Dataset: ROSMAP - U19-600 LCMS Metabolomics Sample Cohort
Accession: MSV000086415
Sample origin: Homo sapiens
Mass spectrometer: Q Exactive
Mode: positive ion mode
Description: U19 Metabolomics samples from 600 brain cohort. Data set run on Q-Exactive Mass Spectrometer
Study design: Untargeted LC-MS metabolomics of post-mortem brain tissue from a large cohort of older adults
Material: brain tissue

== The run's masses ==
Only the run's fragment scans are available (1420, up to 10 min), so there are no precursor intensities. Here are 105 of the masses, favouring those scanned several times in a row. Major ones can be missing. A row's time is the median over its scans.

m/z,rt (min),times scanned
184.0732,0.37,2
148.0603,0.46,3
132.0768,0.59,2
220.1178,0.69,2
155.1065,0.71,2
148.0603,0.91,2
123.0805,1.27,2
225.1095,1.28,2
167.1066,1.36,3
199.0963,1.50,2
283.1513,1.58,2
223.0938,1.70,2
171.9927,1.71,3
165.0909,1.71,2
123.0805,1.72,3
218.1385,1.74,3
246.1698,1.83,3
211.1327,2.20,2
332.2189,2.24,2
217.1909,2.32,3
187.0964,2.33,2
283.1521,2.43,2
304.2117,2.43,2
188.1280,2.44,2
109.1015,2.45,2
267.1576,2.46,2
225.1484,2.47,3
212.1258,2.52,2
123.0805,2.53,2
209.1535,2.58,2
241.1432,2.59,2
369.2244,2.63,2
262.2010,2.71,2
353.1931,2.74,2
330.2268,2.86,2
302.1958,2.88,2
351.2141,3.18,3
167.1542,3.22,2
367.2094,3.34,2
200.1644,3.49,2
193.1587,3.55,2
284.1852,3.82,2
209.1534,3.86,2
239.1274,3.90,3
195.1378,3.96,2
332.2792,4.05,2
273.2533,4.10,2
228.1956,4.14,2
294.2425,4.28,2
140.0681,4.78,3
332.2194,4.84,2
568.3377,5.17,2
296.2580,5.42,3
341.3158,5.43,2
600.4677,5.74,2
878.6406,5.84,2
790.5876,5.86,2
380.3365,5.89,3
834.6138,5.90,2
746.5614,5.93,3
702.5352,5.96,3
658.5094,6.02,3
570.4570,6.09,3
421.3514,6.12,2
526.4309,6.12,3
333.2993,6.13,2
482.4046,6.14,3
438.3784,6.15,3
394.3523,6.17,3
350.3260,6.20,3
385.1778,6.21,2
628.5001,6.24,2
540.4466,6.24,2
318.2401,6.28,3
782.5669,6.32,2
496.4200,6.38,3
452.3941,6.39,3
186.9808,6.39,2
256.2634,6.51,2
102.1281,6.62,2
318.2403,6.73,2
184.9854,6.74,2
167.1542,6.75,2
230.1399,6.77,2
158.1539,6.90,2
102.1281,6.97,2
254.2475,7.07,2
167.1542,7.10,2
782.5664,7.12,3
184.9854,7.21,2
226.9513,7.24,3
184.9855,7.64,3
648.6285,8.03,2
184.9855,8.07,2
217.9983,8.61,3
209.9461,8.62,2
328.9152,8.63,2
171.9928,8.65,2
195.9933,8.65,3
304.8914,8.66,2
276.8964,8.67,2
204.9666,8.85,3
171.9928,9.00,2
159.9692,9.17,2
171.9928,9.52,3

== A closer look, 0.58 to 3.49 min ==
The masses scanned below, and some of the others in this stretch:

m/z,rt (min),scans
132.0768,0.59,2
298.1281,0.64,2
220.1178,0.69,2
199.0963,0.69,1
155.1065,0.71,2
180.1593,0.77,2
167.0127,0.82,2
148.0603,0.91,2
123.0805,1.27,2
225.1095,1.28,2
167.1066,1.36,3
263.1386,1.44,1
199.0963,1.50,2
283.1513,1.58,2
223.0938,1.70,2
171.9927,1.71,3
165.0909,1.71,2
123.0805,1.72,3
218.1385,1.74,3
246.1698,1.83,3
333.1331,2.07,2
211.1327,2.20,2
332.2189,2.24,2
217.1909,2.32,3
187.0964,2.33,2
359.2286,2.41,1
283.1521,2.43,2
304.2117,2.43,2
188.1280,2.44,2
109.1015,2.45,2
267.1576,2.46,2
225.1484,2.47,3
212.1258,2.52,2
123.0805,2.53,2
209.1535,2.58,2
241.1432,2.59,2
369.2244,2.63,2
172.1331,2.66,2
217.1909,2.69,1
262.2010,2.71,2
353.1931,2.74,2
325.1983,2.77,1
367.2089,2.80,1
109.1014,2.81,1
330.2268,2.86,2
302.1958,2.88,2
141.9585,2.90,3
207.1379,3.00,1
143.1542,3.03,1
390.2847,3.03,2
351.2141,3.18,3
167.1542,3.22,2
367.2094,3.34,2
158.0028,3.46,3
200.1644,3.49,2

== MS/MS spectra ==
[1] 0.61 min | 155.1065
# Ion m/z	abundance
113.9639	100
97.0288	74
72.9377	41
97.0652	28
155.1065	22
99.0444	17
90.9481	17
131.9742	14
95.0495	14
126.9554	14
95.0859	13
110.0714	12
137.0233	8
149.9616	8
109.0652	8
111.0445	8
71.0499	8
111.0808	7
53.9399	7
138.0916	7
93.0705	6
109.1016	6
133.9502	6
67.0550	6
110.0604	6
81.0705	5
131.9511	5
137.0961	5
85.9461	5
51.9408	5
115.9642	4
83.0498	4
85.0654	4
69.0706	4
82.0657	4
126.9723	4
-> Ion formula C9H15O2+; adduct and structure open. A better scan would help confirm this. Much of the strong signal is not assigned to this ion.

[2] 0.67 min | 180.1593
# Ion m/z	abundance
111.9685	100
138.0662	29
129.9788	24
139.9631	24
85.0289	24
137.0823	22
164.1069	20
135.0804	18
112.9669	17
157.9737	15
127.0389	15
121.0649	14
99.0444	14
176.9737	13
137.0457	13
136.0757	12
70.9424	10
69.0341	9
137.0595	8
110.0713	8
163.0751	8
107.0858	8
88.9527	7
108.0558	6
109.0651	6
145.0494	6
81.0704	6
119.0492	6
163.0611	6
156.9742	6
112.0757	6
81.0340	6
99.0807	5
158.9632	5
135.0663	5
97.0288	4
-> Reads as inorganic or metal-containing ion. A better scan would help confirm this.

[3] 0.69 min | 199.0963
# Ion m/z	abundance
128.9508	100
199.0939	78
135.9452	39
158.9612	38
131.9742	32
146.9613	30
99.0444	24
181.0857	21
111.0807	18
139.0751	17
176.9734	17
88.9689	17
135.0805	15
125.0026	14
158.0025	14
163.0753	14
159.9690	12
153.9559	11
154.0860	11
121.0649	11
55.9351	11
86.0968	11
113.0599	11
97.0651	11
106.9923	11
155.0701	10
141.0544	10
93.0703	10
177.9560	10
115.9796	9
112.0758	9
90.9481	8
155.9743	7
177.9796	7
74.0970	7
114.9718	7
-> Neutral losses: H2O to 181.0857, 2 H2O to 163.0753, C2H4O2 to 139.0751, CH2O2 + H2O to 135.0805. Low-mass fragments fit 155.0701 C8H11O3+, 141.0544 C7H9O3+, 135.0805 C9H11O+, 121.0649 C8H9O+, 113.0599 C6H9O2+, 111.0807 C7H11O+, 99.0444 C5H7O2+, 97.0651 C6H9O+, 93.0703 C7H9+.

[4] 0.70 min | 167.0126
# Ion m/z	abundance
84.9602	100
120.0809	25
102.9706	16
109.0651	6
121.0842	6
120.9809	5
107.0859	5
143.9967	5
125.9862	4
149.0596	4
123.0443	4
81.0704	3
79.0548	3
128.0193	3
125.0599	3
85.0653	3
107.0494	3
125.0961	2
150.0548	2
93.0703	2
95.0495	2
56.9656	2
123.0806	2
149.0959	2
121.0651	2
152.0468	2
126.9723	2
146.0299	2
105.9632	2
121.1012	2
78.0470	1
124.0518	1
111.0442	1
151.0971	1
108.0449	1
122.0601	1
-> Probably not a sample metabolite as such: calcium adduct ion, CaC5H7N2O2+.

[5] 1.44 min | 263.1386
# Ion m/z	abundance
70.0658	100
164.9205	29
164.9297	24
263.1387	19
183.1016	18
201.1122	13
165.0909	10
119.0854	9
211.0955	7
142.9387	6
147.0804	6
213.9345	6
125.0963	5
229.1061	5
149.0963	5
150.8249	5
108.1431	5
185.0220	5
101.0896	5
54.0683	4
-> Ion C14H19N2O3+, likely [M+H]+ of C14H18N2O3; structure open.
Peaks:
70.0658 = C4H8N+
119.0854 = C9H11+
125.0963 = C8H13O+
147.0804 = C10H11O+
149.0963 = C10H13O+
165.0909 = C10H13O2+ (loss of C4H6N2O)
183.1016 = C10H15O3+ (loss of C4H4N2)
263.1387 = C14H19N2O3+ precursor
Possible structures for C14H18N2O3 [M+H]+ (probability):
Prolylyphenylalanine, O=C(O)C(Cc1ccccc1)NC(=O)C1CCCN1 (0.43)
something else (0.57)

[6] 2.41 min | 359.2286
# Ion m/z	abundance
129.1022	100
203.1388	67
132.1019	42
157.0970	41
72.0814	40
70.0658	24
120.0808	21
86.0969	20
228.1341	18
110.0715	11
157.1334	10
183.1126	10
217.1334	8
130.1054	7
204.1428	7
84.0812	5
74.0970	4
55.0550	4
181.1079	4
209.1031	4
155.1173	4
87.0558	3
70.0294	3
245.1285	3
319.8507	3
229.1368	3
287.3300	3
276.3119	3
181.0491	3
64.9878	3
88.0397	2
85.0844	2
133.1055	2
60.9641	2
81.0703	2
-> Ion C16H31N4O5+, likely [M+H]+ of C16H30N4O5; structure open.
Peaks:
55.0550 = C4H7+
70.0658 = C4H8N+
72.0814 = C4H10N+
74.0970 = C4H12N+
84.0812 = C5H10N+
86.0969 = C5H12N+
110.0715 = C5H8N3+
120.0808 = C8H10N+
129.1022 = C6H13N2O+
132.1019 = C6H14NO2+
157.0970 = C7H13N2O2+
157.1334 = C8H17N2O+
183.1126 = C9H15N2O2+
203.1388 = C9H19N2O3+
217.1334 = C13H17N2O+
228.1341 = C10H18N3O3+
Possible structures for C16H30N4O5 [M+H]+ (probability):
CCC(C)C(NC(=O)C(C)NC(=O)C(NC(=O)CN)C(C)C)C(=O)O (in silico) (0.13)
something else (0.87)

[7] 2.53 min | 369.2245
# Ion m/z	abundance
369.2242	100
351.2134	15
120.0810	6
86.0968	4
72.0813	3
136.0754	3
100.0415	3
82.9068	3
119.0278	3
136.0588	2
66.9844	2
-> Low-mass fragments fit 120.0810 C8H10N+, 86.0968 C5H12N+, 72.0813 C4H10N+.

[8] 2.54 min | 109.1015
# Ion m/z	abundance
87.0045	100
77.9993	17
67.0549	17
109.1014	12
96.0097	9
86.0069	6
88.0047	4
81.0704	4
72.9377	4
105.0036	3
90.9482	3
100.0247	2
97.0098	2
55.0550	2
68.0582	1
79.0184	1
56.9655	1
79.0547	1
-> Ion formula C8H13+; adduct and structure open. A better scan would help confirm this. Much of the strong signal is not assigned to this ion.

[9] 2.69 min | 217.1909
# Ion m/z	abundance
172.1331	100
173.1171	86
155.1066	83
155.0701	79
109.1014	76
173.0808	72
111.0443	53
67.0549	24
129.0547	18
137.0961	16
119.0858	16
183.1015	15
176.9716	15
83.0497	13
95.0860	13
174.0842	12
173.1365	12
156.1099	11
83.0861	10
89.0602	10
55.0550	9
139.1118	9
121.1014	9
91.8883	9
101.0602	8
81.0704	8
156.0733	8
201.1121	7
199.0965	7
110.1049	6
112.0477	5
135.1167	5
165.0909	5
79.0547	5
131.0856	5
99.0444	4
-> Ion formula probably C11H25N2O2+. Another ion of the same compound would help confirm this. Much of the strong signal is not assigned to this ion.

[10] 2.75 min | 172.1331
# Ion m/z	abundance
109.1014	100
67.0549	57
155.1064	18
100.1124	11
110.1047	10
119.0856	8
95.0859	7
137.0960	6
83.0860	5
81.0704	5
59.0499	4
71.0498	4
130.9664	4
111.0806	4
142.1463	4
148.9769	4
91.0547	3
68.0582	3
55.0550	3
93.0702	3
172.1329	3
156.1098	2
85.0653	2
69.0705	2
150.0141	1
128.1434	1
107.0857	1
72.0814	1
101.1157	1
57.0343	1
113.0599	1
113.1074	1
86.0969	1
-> Ion C9H18NO2+, likely [M+NH4]+ of C9H14O2; structure open.
Peaks:
59.0499 = C3H7O+
67.0549 = C5H7+
71.0498 = C4H7O+
81.0704 = C6H9+ (loss of C3H9NO2)
83.0860 = C6H11+ (loss of C3H7NO2)
95.0859 = C7H11+ (loss of C2H7NO2)
109.1014 = C8H13+ (loss of CH5NO2)
119.0856 = C9H11+ (loss of 2 H2O + NH3)
137.0960 = C9H13O+ (loss of H2O + NH3)
155.1064 = C9H15O2+ (loss of NH3)
172.1329 = C9H18NO2+ precursor

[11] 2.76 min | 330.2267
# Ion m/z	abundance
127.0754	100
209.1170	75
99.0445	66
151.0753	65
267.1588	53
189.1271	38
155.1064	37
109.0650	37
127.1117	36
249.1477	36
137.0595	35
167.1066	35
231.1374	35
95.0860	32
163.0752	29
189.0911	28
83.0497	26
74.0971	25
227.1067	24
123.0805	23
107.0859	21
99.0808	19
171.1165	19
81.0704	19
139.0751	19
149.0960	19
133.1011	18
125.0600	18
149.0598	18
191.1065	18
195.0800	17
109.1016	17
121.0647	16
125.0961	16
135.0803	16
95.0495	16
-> Ion formula probably C17H32NO5+. A better scan would help confirm this.
Peaks:
81.0704 = C6H9+
83.0497 = C5H7O+
95.0495 = C6H7O+
95.0860 = C7H11+
99.0445 = C5H7O2+
99.0808 = C6H11O+
107.0859 = C8H11+
109.0650 = C7H9O+
109.1016 = C8H13+
121.0647 = C8H9O+
123.0805 = C8H11O+
125.0600 = C7H9O2+
125.0961 = C8H13O+
127.0754 = C7H11O2+
127.1117 = C8H15O+
133.1011 = C10H13+
135.0803 = C9H11O+
137.0595 = C8H9O2+
139.0751 = C8H11O2+
149.0598 = C9H9O2+
149.0960 = C10H13O+
151.0753 = C9H11O2+
155.1064 = C9H15O2+
163.0752 = C10H11O2+
167.1066 = C10H15O2+
171.1165 = C13H15+
267.1588 = C15H23O4+

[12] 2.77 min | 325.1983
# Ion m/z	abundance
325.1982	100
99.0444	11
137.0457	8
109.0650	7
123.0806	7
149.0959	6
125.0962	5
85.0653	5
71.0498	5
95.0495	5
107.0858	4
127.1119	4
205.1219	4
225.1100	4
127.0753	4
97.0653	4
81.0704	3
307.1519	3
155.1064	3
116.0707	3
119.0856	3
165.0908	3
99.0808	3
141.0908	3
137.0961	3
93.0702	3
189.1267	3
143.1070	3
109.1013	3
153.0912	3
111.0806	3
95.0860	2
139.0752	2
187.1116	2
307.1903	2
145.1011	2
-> Ion formula probably C16H30NaO5+. Another ion of the same compound would help confirm this.
Peaks:
71.0498 = C4H7O+
81.0704 = C6H9+
85.0653 = C5H9O+
93.0702 = C7H9+
95.0495 = C6H7O+
95.0860 = C7H11+
97.0653 = C6H9O+
99.0444 = C5H7O2+
99.0808 = C6H11O+
107.0858 = C8H11+
109.0650 = C7H9O+
109.1013 = C8H13+
111.0806 = C7H11O+
119.0856 = C9H11+
123.0806 = C8H11O+
125.0962 = C8H13O+
127.0753 = C7H11O2+
127.1119 = C8H15O+
137.0457 = C4H9O5+
137.0961 = C9H13O+
139.0752 = C8H11O2+
141.0908 = C8H13O2+
143.1070 = C8H15O2+
145.1011 = C11H13+
149.0959 = C10H13O+
153.0912 = C9H13O2+
155.1064 = C9H15O2+
165.0908 = C10H13O2+
187.1116 = C13H15O+
205.1219 = C13H17O2+
225.1100 = C10H18NaO4+
325.1982 = C16H30NaO5+ precursor

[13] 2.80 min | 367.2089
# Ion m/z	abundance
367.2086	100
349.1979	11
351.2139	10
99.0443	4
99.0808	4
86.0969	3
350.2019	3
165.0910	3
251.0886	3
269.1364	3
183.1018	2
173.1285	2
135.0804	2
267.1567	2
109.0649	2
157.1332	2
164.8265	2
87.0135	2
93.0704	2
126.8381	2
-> Formula candidates: C16H27N6O4+, score 0.60. Top candidate: [M+H]+ of C16H26N6O4. Under C16H27N6O4+: peaks explained: 349.1979 C16H25N6O3+, 269.1364 C10H17N6O3+, 267.1567 C11H19N6O2+, 251.0886 C9H11N6O3+, 183.1018 C10H15O3+, 173.1285 C8H17N2O2+, 165.0910 C10H13O2+, 157.1332 C8H17N2O+, 135.0804 C9H11O+, 109.0649 C7H9O+, 99.0808 C6H11O+, 99.0443 C5H7O2+, 93.0704 C7H9+, 86.0969 C5H12N+.

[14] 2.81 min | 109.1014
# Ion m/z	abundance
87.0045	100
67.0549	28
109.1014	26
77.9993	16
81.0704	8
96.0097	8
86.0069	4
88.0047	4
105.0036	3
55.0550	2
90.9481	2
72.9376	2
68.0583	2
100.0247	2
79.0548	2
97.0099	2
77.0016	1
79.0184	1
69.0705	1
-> Ion formula C8H13+; adduct and structure open. A better scan would help confirm this. Much of the strong signal is not assigned to this ion.

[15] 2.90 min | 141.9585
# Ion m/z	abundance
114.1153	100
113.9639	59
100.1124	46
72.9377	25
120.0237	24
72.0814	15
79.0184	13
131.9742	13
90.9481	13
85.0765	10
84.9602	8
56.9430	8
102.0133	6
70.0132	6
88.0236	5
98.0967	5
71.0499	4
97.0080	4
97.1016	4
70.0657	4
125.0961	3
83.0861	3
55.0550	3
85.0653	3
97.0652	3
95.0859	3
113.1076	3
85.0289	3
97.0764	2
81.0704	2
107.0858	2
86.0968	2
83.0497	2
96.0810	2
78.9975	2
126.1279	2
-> Probably not a sample metabolite as such: iron adduct ion, FeC3H4NO2+. A better scan would help confirm this.

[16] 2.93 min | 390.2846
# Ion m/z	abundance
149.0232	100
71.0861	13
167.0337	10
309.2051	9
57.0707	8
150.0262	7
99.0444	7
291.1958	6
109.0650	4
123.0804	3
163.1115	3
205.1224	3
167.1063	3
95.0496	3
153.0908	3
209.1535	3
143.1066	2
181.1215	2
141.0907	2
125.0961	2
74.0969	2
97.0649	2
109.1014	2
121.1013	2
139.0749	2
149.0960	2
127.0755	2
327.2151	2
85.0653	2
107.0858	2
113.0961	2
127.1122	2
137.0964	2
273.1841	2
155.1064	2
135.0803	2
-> Ion formula probably C20H40NO6+. A better scan would help confirm this.
Peaks:
57.0707 = C4H9+
71.0861 = C5H11+
99.0444 = C5H7O2+
149.0232 = C8H5O3+
167.0337 = C8H7O4+
291.1958 = C18H27O3+

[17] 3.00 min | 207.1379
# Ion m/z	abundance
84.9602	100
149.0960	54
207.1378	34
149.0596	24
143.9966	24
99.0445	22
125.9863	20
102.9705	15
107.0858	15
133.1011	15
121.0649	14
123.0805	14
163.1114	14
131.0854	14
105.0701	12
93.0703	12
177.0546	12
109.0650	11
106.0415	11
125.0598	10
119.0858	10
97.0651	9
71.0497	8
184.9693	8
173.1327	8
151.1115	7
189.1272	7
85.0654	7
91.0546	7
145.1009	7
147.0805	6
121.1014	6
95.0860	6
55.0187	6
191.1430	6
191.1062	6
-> Ion formula C13H19O2+; adduct and structure open.
Peaks:
55.0187 = C3H3O+
71.0497 = C4H7O+
85.0654 = C5H9O+
91.0546 = C7H7+
93.0703 = C7H9+
95.0860 = C7H11+
97.0651 = C6H9O+
99.0445 = C5H7O2+
105.0701 = C8H9+
106.0415 = C7H6O+•
107.0858 = C8H11+
109.0650 = C7H9O+ (loss of C6H10O)
119.0858 = C9H11+ (loss of C4H8O2)
121.0649 = C8H9O+ (loss of C5H10O)
121.1014 = C9H13+ (loss of C4H6O2)
123.0805 = C8H11O+ (loss of C5H8O)
125.0598 = C7H9O2+ (loss of C6H10)
131.0854 = C10H11+ (loss of C3H8O2)
133.1011 = C10H13+ (loss of C3H6O2)
145.1009 = C11H13+ (loss of C2H6O2)
147.0805 = C10H11O+ (loss of C3H8O)
149.0596 = C9H9O2+ (loss of C4H10)
149.0960 = C10H13O+ (loss of C3H6O)
151.1115 = C10H15O+ (loss of C3H4O)
163.1114 = C11H15O+ (loss of C2H4O)
189.1272 = C13H17O+ (loss of H2O)
191.1062 = C12H15O2+ (loss of CH4)
207.1378 = C13H19O2+ precursor

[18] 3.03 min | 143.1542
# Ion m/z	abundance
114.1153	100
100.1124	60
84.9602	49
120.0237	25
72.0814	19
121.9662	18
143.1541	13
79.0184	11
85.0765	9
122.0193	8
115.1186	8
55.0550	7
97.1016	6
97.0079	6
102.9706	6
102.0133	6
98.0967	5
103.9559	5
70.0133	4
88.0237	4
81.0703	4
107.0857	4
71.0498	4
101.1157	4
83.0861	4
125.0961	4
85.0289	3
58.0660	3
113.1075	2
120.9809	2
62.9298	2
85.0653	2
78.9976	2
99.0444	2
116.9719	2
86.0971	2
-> Ion C8H19N2+, likely [M+H]+ of C8H18N2; structure open.
Peaks:
55.0550 = C4H7+ (loss of C4H12N2)
72.0814 = C4H10N+ (loss of C4H9N)
85.0765 = C4H9N2+ (loss of C4H10)
97.1016 = C7H13+ (loss of CH6N2)
98.0967 = C6H12N+ (loss of C2H7N)
100.1124 = C6H14N+ (loss of C2H5N)
143.1541 = C8H19N2+ precursor

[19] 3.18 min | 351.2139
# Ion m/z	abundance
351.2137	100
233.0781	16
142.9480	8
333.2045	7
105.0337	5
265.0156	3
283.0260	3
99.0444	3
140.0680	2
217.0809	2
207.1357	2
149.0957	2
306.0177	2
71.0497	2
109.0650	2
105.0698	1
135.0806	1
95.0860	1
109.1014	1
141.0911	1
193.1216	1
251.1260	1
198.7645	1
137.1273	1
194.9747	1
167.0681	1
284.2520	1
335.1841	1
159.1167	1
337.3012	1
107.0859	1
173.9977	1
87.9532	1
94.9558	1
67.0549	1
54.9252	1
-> Ion formula probably C18H32NaO5+.

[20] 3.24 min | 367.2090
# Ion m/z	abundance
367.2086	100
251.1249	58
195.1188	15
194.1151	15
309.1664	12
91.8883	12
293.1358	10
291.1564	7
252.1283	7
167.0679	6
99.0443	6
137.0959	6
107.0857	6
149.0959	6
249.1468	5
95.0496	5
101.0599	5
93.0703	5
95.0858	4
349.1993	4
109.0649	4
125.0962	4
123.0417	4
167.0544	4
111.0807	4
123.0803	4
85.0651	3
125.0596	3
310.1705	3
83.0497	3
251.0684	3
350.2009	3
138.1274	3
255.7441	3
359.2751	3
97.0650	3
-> Probably not a sample metabolite as such: magnesium adduct ion, MgC16H36O5Cl+.

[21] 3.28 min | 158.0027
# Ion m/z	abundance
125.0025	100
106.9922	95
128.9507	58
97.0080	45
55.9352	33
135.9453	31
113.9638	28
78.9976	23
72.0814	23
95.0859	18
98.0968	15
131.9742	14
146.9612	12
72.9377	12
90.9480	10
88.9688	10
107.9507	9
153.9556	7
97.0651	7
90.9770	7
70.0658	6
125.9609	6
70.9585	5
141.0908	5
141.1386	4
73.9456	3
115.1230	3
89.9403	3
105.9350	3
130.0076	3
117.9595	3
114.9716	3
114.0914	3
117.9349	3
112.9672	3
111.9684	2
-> Not annotated.

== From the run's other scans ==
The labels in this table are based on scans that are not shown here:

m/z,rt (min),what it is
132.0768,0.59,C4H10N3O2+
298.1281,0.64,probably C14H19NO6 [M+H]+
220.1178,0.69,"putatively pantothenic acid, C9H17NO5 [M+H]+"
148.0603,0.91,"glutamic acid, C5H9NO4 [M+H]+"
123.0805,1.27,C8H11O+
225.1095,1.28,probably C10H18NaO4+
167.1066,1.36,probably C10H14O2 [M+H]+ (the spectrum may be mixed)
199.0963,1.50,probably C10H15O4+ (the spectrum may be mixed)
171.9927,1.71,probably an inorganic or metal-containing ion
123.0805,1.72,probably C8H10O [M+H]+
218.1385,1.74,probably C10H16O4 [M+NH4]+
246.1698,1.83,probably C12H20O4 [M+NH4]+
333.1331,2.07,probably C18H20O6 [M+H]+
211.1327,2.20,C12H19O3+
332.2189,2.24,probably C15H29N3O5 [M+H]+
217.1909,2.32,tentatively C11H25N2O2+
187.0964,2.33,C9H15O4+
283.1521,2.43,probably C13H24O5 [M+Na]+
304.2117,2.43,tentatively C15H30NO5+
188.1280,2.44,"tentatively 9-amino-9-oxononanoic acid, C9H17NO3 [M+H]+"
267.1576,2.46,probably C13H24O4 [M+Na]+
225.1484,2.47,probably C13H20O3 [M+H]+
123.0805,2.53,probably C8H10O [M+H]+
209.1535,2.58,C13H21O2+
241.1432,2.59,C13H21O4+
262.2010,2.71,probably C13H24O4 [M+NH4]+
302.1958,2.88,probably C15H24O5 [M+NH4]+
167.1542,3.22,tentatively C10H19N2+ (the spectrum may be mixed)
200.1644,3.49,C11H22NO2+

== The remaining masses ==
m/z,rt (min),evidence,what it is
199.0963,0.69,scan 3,not assigned
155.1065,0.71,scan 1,probably C9H15O2+ (the spectrum may be mixed)
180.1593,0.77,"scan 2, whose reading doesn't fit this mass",not assigned
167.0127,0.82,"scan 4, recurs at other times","probably a calcium adduct ion (perhaps background, or a peak's tail)"
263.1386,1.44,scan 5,probably C14H18N2O3 [M+H]+
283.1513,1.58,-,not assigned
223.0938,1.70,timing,probably [M+Na]+ of the molecule that gives 218.1385 (C10H16O4)
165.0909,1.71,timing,probably [M+H-2H2O]+ of the molecule that gives 218.1385 (C10H16O4)
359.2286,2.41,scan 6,probably C16H30N4O5 [M+H]+
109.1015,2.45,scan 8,probably C8H13+ (the spectrum may be mixed)
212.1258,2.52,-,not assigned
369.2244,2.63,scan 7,not assigned
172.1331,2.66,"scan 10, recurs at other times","probably C9H14O2 [M+NH4]+ (perhaps background, or a peak's tail)"
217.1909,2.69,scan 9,tentatively C11H25N2O2+ (the spectrum may be mixed)
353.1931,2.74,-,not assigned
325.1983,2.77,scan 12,tentatively C16H30NaO5+
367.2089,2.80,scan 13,not assigned
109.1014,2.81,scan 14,probably C8H13+ (the spectrum may be mixed)
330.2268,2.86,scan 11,tentatively C17H32NO5+
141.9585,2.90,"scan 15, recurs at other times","probably an iron adduct ion (perhaps background, or a peak's tail)"
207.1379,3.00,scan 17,C13H19O2+
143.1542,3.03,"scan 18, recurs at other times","probably C8H18N2 [M+H]+ (perhaps background, or a peak's tail)"
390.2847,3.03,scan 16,tentatively C20H40NO6+
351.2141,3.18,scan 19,tentatively C18H32NaO5+
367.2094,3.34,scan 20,probably a magnesium adduct ion
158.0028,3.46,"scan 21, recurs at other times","not assigned (perhaps background, or a peak's tail)"

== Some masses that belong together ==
- At 1.74 min, 3 masses probably come from one molecule, C10H16O4: 218.1385 [M+NH4]+, 223.0938 [M+Na]+ and 165.0909 [M+H-2H2O]+.